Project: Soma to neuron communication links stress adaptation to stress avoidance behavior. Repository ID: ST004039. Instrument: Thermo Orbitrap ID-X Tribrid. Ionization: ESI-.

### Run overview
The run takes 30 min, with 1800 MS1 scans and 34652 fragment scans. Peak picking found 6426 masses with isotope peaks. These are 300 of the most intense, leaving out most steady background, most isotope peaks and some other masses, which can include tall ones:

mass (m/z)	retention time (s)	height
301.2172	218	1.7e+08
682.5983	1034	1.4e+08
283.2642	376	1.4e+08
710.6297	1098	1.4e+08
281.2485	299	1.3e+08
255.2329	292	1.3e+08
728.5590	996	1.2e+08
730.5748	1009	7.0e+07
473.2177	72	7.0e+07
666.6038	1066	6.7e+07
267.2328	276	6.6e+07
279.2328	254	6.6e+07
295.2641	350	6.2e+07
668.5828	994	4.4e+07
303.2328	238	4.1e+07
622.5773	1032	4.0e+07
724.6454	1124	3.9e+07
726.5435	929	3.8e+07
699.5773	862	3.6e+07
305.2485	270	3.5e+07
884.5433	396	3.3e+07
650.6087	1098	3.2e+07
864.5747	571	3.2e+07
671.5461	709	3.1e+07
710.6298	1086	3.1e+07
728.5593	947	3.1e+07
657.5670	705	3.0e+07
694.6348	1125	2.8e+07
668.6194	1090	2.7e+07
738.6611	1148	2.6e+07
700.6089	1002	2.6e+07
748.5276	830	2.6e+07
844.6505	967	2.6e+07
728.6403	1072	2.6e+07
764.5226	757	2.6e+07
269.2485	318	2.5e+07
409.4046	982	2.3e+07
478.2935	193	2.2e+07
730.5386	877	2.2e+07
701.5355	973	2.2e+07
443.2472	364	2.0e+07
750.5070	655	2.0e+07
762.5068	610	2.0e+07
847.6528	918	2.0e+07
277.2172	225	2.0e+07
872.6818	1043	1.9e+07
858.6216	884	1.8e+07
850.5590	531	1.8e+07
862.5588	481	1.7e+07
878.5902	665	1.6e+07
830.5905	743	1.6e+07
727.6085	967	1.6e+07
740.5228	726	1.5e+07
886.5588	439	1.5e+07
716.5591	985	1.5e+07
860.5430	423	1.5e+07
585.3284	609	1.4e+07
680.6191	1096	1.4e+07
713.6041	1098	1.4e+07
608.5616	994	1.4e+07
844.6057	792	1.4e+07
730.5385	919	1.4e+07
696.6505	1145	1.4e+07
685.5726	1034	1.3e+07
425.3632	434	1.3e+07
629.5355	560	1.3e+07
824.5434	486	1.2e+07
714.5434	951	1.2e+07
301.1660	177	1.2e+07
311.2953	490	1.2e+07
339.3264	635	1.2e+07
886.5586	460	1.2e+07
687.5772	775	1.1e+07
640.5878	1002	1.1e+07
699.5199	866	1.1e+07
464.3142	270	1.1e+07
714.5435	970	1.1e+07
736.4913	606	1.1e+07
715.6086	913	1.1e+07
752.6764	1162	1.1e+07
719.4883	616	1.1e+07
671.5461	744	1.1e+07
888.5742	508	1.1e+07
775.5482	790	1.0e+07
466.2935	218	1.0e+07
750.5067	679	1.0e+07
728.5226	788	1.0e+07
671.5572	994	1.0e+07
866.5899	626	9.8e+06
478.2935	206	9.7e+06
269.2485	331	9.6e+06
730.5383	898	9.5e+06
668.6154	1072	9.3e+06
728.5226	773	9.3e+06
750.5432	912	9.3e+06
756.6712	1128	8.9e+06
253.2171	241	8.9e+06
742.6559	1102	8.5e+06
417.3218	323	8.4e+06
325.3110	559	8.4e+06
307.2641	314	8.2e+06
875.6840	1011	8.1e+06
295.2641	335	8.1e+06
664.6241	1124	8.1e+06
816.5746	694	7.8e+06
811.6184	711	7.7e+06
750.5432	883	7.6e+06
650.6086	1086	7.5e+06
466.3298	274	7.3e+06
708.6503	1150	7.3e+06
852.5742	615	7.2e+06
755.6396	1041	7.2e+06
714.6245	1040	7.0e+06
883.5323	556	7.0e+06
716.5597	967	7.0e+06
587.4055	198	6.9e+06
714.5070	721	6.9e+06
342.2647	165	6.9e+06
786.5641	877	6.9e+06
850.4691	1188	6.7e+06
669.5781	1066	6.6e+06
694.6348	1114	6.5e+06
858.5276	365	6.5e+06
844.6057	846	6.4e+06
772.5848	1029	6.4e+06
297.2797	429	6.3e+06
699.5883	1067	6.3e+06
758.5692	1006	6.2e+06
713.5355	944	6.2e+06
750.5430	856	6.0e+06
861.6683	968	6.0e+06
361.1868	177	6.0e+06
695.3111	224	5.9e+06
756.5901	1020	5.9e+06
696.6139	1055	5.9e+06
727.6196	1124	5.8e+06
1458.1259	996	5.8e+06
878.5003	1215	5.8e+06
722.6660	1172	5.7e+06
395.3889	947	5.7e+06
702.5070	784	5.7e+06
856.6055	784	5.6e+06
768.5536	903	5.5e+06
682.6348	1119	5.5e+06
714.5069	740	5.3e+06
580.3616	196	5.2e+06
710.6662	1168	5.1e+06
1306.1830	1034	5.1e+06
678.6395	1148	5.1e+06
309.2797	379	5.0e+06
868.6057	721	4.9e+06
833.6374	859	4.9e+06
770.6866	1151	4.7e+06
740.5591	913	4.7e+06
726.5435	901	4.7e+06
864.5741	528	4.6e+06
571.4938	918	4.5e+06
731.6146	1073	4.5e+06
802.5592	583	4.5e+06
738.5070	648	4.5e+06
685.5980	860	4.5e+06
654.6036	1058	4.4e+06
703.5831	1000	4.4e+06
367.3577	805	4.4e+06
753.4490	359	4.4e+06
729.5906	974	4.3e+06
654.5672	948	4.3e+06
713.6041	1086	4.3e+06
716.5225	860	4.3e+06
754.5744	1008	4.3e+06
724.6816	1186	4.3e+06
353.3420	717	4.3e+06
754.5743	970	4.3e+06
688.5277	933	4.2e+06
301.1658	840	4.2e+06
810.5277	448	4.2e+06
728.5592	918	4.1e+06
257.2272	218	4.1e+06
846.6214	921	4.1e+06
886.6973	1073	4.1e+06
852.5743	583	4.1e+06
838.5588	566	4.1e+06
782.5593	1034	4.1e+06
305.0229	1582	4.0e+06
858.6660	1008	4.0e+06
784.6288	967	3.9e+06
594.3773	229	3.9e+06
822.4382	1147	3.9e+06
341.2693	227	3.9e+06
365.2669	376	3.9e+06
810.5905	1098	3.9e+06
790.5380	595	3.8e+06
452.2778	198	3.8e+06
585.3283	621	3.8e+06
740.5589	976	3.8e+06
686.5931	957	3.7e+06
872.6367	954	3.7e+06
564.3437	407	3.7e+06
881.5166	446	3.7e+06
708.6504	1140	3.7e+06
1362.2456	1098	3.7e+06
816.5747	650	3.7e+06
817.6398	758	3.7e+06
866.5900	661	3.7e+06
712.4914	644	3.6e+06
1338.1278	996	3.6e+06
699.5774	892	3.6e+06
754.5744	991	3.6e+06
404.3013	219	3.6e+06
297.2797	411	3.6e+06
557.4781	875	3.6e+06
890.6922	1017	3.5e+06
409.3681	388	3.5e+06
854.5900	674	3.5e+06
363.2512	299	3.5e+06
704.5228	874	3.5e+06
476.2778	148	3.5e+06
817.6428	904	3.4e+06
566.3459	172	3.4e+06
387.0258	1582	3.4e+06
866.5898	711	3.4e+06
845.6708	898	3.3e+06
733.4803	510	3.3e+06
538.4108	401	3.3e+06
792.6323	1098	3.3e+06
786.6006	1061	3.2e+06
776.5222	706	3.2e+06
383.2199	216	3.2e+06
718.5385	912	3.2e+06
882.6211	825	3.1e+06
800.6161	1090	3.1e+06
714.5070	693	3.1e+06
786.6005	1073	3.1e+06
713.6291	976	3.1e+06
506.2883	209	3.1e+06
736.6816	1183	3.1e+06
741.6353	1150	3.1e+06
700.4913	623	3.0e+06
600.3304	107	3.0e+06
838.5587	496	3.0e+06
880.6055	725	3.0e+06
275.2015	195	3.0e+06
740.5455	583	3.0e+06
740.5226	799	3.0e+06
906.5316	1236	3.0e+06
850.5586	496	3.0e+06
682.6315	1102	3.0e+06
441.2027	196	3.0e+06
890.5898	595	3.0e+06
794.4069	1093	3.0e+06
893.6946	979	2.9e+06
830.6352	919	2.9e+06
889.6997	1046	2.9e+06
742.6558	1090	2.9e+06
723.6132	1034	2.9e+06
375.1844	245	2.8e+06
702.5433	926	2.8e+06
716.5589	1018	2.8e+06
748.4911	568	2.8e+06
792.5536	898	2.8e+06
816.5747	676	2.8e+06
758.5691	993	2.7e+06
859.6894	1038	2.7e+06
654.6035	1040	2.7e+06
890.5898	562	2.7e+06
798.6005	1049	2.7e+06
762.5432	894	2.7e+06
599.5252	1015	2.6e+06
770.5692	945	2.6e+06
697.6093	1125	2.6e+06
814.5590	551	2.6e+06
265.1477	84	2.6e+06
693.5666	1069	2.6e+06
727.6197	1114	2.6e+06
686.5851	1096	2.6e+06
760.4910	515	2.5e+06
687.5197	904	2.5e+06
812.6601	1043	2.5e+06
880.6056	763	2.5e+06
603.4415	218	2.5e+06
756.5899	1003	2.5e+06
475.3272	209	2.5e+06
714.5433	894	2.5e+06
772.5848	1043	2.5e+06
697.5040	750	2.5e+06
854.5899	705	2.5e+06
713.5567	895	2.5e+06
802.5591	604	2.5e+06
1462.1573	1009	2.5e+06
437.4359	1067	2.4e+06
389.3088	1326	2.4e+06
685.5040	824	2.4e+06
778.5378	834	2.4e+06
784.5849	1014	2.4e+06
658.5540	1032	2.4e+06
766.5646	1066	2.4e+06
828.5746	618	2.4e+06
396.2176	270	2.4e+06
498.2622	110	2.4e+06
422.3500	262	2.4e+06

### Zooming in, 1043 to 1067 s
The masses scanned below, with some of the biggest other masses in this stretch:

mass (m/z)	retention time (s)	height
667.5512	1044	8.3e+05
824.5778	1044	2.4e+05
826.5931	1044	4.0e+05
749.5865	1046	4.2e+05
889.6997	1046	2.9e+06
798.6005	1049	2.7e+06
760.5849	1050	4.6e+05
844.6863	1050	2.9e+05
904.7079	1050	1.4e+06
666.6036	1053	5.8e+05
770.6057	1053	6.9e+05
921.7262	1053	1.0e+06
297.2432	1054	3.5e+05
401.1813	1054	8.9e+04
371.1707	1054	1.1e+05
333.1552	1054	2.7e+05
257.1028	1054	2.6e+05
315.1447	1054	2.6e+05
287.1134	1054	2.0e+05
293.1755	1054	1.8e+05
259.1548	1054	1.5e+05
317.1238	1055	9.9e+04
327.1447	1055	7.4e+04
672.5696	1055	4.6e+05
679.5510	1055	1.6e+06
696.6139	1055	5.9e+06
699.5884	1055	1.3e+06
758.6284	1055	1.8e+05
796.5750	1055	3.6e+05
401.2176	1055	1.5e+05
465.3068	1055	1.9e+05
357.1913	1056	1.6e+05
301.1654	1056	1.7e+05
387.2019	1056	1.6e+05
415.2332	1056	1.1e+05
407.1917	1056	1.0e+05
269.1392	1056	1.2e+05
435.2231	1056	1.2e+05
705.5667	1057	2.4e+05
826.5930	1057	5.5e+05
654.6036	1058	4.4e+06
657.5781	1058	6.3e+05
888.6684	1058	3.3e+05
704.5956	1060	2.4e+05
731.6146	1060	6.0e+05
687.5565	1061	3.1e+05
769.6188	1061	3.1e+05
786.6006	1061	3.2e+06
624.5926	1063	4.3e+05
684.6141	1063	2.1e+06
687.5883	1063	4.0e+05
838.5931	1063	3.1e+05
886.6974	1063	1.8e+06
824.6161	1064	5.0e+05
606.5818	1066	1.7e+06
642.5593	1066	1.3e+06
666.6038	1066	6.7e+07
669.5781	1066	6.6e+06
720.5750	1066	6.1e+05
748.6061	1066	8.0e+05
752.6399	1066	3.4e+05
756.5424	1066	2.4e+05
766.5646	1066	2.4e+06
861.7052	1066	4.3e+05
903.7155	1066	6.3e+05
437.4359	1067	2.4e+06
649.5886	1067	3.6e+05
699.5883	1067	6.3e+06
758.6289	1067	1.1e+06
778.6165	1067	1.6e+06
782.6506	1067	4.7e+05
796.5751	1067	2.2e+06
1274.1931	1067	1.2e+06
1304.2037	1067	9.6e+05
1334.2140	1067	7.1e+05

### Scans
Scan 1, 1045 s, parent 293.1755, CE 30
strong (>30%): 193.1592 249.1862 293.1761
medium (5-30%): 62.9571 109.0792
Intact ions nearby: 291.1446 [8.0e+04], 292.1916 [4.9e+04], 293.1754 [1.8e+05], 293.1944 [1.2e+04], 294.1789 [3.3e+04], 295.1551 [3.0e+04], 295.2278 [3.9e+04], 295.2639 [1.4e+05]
Likely formula C17H26O4 ([M-H]-, ion C17H25O4-).
Peaks: 293.1761: C17H25O4- (precursor) | 249.1862: C16H25O2- loss of CO2 | 193.1592: C13H21O-

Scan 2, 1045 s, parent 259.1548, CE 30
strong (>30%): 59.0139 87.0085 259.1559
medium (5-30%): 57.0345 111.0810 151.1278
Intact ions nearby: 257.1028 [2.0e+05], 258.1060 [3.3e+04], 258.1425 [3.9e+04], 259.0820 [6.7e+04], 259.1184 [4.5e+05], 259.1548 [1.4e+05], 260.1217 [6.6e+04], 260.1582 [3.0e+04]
Likely formula C13H24O5 ([M-H]-, ion C13H23O5-). The spectrum may be mixed.
Peaks: 259.1559: C13H23O5- (precursor) | 111.0810: C7H11O- | 87.0085: C3H3O3- | 59.0139: C2H3O2- | 57.0345: C3H5O-

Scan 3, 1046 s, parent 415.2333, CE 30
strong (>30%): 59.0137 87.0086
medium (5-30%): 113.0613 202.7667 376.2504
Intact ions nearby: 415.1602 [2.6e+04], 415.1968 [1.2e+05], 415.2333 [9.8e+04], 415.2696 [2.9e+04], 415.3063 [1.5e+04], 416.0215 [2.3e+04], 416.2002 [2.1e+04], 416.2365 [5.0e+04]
Ion formula probably C21H35O8-. The spectrum may be mixed.
Peaks: 113.0613: C6H9O2- | 87.0086: C3H3O3- | 59.0137: C2H3O2-

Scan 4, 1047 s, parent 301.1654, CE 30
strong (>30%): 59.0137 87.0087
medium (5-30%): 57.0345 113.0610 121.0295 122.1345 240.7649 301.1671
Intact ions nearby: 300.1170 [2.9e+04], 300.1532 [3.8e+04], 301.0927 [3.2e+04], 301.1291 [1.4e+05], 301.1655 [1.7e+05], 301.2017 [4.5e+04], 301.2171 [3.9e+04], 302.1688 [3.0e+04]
Composition C15H25O6-; not identified further.
Peaks: 301.1671: C15H25O6- (precursor) | 121.0295: C7H5O2- | 113.0610: C6H9O2- | 87.0087: C3H3O3- | 59.0137: C2H3O2- | 57.0345: C3H5O-

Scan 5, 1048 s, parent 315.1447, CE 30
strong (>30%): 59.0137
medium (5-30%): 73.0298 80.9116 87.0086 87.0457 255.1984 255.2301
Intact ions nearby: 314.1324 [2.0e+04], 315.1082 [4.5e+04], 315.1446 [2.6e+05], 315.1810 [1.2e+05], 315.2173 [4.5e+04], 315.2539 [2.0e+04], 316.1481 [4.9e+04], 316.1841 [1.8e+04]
Composition C15H23O7-; not identified further. A better scan would help confirm this.
Peaks: 87.0457: C4H7O2- | 87.0086: C3H3O3- | 73.0298: C3H5O2- | 59.0137: C2H3O2-

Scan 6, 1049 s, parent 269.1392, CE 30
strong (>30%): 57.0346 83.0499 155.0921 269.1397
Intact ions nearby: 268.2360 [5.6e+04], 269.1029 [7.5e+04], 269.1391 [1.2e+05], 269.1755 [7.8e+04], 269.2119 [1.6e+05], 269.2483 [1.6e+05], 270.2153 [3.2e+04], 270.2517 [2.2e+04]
Ion formula probably C14H21O5-. The spectrum may be mixed.
Peaks: 269.1397: C14H21O5- (precursor) | 83.0499: C5H7O- | 57.0346: C3H5O-
Ranked candidates for C14H22O5 [M-H]-: CC1CC2OC2CC1COC(=O)CCCCC(=O)O 0.08 | CC1CCC2OC2C1COC(=O)CCCCC(=O)O 0.04 | other 0.88

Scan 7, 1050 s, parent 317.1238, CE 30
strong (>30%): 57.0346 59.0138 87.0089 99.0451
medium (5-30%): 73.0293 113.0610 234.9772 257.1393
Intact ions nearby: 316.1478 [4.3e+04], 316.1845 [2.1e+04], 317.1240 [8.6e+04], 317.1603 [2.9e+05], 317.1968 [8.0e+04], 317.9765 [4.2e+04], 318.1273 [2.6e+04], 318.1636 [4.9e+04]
Ion formula probably C14H21O8-. The spectrum may be mixed.
Peaks: 113.0610: C6H9O2- | 99.0451: C5H7O2- | 87.0089: C3H3O3- | 73.0293: C3H5O2- | 59.0138: C2H3O2- | 57.0346: C3H5O-

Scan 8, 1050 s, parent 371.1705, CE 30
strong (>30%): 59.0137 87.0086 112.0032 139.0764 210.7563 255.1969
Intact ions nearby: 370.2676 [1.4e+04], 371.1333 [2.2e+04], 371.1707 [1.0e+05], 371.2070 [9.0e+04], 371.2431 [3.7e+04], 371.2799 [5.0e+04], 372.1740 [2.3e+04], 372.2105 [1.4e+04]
Ion formula probably C18H27O8-. The spectrum may be mixed.
Peaks: 255.1969: C15H27O3- | 139.0764: C8H11O2- | 87.0086: C3H3O3- | 59.0137: C2H3O2-

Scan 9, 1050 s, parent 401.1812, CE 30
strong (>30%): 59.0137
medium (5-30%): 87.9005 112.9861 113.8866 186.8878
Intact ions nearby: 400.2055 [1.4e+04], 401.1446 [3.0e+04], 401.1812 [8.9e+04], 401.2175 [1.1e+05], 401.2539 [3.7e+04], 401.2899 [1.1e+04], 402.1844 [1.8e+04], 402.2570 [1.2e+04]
Ion formula probably C19H29O9-. The spectrum may be mixed.
Peaks: 59.0137: C2H3O2-

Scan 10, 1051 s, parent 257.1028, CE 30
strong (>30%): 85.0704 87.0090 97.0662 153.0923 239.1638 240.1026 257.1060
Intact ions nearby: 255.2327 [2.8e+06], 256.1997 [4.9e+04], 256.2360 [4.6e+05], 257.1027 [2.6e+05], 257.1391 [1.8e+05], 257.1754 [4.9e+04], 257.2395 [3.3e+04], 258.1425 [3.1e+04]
Ion formula probably C12H17O6-. The spectrum may be mixed.
Peaks: 153.0923: C9H13O2- | 97.0662: C6H9O- | 87.0090: C3H3O3-

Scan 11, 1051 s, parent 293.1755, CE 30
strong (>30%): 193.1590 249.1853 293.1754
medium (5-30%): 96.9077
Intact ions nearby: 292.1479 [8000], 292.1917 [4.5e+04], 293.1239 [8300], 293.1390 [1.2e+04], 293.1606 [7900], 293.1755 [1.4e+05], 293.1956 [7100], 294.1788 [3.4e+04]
Likely formula C17H26O4 ([M-H]-, ion C17H25O4-).
Peaks: 293.1754: C17H25O4- (precursor) | 249.1853: C16H25O2- loss of CO2 | 193.1590: C13H21O-

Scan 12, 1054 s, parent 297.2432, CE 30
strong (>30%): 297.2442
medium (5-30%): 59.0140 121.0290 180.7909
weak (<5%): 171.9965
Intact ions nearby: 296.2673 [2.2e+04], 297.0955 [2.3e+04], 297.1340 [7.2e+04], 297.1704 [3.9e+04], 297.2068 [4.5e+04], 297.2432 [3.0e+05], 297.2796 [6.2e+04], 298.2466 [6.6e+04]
Composition C18H33O3-; not identified further.

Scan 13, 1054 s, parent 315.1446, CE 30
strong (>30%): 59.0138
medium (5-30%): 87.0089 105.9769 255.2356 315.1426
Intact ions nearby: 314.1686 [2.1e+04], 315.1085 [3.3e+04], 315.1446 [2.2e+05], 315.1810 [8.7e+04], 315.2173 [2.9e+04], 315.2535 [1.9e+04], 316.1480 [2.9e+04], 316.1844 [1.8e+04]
Ion formula probably C15H23O7-. A better scan would help confirm this.
Peaks: 315.1426: C15H23O7- (precursor) | 87.0089: C3H3O3- | 59.0138: C2H3O2-

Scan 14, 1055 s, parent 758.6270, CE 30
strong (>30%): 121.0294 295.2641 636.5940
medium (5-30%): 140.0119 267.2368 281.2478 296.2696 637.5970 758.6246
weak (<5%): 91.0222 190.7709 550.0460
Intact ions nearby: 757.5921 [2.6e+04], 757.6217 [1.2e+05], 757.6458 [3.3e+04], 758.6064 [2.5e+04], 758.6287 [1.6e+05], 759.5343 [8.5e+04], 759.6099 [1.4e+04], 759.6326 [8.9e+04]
Ion formula probably C43H86N2O6P-. What was isolated is the M+1 isotope of that ion.

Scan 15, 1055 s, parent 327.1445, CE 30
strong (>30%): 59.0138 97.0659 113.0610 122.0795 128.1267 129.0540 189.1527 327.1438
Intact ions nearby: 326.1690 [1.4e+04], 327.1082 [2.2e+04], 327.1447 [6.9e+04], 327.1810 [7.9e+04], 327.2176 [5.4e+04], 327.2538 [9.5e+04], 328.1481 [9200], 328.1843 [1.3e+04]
Composition C16H23O7-; not identified further. Another ion of the same compound would help confirm this.
Peaks: 327.1438: C16H23O7- (precursor) | 113.0610: C6H9O2- | 97.0659: C6H9O- | 59.0138: C2H3O2-

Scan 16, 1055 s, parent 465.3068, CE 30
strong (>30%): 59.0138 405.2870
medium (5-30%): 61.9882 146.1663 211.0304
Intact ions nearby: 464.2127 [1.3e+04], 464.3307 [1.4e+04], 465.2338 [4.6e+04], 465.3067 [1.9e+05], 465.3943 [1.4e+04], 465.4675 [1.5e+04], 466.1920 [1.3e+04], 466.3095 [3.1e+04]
Precursor loses C2H4O2 to 405.2870. Ranked ion formulas (unconfirmed): C24H41N4O5- 0.38.

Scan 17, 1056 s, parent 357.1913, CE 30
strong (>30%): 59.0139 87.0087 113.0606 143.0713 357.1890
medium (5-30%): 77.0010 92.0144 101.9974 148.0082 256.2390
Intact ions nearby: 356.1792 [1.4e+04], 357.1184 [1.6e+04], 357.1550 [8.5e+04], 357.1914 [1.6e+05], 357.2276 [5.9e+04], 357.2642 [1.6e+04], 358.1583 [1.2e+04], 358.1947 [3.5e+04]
Composition C18H29O7-; not identified further.
Peaks: 357.1890: C18H29O7- (precursor) | 143.0713: C7H11O3- | 113.0606: C6H9O2- | 87.0087: C3H3O3- | 59.0139: C2H3O2-

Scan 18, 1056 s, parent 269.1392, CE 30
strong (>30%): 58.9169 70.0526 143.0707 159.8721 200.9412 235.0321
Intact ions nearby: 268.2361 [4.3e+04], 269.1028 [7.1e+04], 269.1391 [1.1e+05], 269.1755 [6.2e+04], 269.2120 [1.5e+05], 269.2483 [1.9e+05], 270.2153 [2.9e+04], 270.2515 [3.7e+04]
Ion formula probably C14H21O5-. A better scan would help confirm this. The spectrum may be mixed.

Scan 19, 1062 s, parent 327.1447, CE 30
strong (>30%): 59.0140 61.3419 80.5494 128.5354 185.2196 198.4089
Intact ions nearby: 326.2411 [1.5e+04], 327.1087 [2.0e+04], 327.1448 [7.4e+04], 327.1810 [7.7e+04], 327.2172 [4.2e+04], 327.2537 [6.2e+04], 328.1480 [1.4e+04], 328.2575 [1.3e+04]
Ion formula probably C16H23O7-. A better scan would help confirm this. The spectrum may be mixed.

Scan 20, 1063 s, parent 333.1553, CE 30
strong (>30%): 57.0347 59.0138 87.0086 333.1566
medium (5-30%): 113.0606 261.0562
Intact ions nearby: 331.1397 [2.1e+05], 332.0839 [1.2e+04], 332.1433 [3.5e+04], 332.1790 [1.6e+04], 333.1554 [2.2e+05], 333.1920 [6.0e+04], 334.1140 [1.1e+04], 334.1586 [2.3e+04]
Ion formula probably C15H25O8-.
Peaks: 333.1566: C15H25O8- (precursor) | 113.0606: C6H9O2- | 87.0086: C3H3O3- | 59.0138: C2H3O2- | 57.0347: C3H5O-

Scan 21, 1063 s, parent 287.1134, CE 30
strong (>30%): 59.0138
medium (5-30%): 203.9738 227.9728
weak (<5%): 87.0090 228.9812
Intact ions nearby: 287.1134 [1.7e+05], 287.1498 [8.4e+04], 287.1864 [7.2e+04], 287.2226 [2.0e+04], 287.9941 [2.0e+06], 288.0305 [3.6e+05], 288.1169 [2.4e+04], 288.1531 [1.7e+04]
Ion formula probably C13H19O7-. The spectrum may be mixed.
Peaks: 87.0090: C3H3O3- | 59.0138: C2H3O2-

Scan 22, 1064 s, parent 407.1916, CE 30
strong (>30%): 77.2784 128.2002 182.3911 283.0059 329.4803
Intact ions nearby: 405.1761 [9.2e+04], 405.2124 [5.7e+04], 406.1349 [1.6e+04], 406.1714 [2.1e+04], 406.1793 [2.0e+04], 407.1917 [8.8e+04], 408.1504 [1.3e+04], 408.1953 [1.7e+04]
Ion formula probably C18H31O10-. A better scan would help confirm this. Much of the strong signal is not assigned to this ion.

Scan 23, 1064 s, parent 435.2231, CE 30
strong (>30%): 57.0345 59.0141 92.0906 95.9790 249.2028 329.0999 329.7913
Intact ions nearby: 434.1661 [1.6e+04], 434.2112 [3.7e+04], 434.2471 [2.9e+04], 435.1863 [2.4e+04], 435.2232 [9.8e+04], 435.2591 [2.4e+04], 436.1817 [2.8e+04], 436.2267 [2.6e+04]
Composition C20H35O10-; not identified further. Another ion of the same compound would help confirm this. Much of the strong signal is not assigned to this ion.

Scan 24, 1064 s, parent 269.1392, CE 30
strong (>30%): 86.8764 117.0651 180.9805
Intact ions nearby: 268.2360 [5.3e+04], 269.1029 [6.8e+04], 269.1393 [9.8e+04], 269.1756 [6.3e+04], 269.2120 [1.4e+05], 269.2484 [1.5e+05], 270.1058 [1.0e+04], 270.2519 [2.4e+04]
Ion formula probably C14H21O5-. A better scan would help confirm this. The spectrum may be mixed.

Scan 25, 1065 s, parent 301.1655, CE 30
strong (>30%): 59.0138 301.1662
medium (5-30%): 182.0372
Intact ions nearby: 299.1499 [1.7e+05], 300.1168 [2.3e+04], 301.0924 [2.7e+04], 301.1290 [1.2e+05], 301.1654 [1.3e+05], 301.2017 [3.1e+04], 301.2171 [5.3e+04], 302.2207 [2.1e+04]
Composition C15H25O6-; not identified further. A better scan would help confirm this. The spectrum may be mixed.
Peaks: 301.1662: C15H25O6- (precursor) | 59.0138: C2H3O2-

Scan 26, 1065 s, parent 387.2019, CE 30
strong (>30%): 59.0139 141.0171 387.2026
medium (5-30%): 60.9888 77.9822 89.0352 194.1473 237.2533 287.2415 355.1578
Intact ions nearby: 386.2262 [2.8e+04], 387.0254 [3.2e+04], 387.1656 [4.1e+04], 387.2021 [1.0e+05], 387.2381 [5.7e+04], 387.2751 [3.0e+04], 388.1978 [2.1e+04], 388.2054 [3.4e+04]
Ion formula probably C19H31O8-. A better scan would help confirm this. Much of the strong signal is not assigned to this ion. The spectrum may be mixed.

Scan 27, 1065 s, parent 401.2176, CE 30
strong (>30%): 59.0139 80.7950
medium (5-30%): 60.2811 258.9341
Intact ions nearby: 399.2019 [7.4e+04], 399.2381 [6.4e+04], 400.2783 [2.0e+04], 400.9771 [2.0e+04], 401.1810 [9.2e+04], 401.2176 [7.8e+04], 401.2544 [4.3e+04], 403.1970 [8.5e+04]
Composition C20H33O8-; not identified further. A better scan would help confirm this. The spectrum may be mixed.
Peaks: 59.0139: C2H3O2-

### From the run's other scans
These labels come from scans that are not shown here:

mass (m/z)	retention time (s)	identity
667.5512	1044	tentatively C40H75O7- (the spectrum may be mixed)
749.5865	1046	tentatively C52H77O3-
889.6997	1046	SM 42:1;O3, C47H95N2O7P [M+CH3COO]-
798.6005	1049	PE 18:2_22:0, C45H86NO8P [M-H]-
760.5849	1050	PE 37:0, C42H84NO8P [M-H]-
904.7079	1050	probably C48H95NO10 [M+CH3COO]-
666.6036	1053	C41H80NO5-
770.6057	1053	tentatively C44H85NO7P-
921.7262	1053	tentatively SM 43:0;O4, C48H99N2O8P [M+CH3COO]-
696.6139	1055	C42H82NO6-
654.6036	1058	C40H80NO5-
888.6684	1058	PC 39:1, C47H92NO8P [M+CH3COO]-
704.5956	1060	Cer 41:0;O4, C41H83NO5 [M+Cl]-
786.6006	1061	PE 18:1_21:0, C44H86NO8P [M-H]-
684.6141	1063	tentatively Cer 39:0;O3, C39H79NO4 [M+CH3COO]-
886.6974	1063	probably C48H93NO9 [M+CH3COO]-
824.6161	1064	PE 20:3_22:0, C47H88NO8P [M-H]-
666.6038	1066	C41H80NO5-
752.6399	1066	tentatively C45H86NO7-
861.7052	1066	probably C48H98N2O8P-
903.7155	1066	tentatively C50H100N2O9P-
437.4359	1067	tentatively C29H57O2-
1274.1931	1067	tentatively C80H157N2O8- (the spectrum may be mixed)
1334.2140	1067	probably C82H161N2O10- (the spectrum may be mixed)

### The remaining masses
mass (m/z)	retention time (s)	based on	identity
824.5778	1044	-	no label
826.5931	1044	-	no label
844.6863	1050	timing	probably [M-H]- of the molecule that gives 904.7079 (C48H95NO10)
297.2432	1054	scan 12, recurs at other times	probably C18H33O3- (perhaps background, or a peak's tail)
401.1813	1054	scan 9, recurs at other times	tentatively C19H29O9- (the spectrum may be mixed) (perhaps background, or a peak's tail)
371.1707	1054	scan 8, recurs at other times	tentatively C18H27O8- (the spectrum may be mixed) (perhaps background, or a peak's tail)
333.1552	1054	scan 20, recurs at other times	tentatively C15H25O8- (perhaps background, or a peak's tail)
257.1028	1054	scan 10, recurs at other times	tentatively C12H17O6- (the spectrum may be mixed) (perhaps background, or a peak's tail)
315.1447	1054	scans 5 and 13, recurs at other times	probably C15H23O7- (perhaps background, or a peak's tail)
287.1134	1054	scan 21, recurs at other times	tentatively C13H19O7- (the spectrum may be mixed) (perhaps background, or a peak's tail)
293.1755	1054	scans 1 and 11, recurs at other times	probably C17H26O4 [M-H]- (perhaps background, or a peak's tail)
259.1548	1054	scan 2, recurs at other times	probably C13H24O5 [M-H]- (the spectrum may be mixed) (perhaps background, or a peak's tail)
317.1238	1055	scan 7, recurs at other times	tentatively C14H21O8- (the spectrum may be mixed) (perhaps background, or a peak's tail)
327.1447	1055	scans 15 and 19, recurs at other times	probably C16H23O7- (perhaps background, or a peak's tail)
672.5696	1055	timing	probably [M+Cl]- of the molecule that gives 696.6139 (C40H79NO4)
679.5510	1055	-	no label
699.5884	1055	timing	probably [M+NO3]- of the molecule that gives 696.6139 (C40H79NO4)
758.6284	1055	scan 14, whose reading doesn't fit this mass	no label
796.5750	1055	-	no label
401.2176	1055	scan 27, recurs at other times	probably C20H33O8- (the spectrum may be mixed) (perhaps background, or a peak's tail)
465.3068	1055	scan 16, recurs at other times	no label (perhaps background, or a peak's tail)
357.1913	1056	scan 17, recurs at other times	C18H29O7- (perhaps background, or a peak's tail)
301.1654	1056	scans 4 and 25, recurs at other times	C15H25O6- (perhaps background, or a peak's tail)
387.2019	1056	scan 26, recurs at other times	tentatively C19H31O8- (the spectrum may be mixed) (perhaps background, or a peak's tail)
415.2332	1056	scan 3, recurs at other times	tentatively C21H35O8- (the spectrum may be mixed) (perhaps background, or a peak's tail)
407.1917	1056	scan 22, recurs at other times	tentatively C18H31O10- (the spectrum may be mixed) (perhaps background, or a peak's tail)
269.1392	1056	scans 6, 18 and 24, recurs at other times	tentatively C14H21O5- (the spectrum may be mixed) (perhaps background, or a peak's tail)
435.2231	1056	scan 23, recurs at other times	probably C20H35O10- (the spectrum may be mixed) (perhaps background, or a peak's tail)
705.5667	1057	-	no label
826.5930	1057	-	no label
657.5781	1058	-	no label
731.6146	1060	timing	probably [M+NO3]- of the molecule that gives 704.5956 (Cer 41:0;O4)
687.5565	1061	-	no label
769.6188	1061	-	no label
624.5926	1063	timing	probably [M-H]- of the molecule that gives 684.6141 (tentatively Cer 39:0;O3)
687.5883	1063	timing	probably [M+NO3]- of the molecule that gives 684.6141 (tentatively Cer 39:0;O3)
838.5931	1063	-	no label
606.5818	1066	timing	probably [M-H]- of the molecule that gives 666.6038 (C39H77NO3)
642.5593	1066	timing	probably [M+Cl]- of the molecule that gives 666.6038 (C39H77NO3)
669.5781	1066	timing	probably [M+NO3]- of the molecule that gives 666.6038 (C39H77NO3)
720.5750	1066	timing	probably [M+CF3COO]- of the molecule that gives 666.6038 (C39H77NO3)
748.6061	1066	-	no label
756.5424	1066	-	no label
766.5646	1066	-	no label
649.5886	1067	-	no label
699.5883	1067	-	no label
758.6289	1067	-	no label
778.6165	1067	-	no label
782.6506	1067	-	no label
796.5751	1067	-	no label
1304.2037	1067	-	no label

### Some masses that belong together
- At 1050 s, 2 masses probably come from one molecule, C48H95NO10: 904.7079 [M+CH3COO]- and 844.6863 [M-H]-.
- At 1055 s, 3 masses probably come from one molecule, C40H79NO4: 696.6139 [M+CH3COO]-, 672.5696 [M+Cl]- and 699.5884 [M+NO3]-.
- At 1060 s, 2 masses probably come from one molecule, Cer 41:0;O4 (C41H83NO5): 704.5956 [M+Cl]- and 731.6146 [M+NO3]-.
- At 1063 s, 3 masses probably come from one molecule, tentatively Cer 39:0;O3 (C39H79NO4): 684.6141 [M+CH3COO]-, 624.5926 [M-H]- and 687.5883 [M+NO3]-.
- At 1066 s, 5 masses probably come from one molecule, C39H77NO3: 666.6038 [M+CH3COO]-, 606.5818 [M-H]-, 642.5593 [M+Cl]-, 669.5781 [M+NO3]- and 720.5750 [M+CF3COO]-.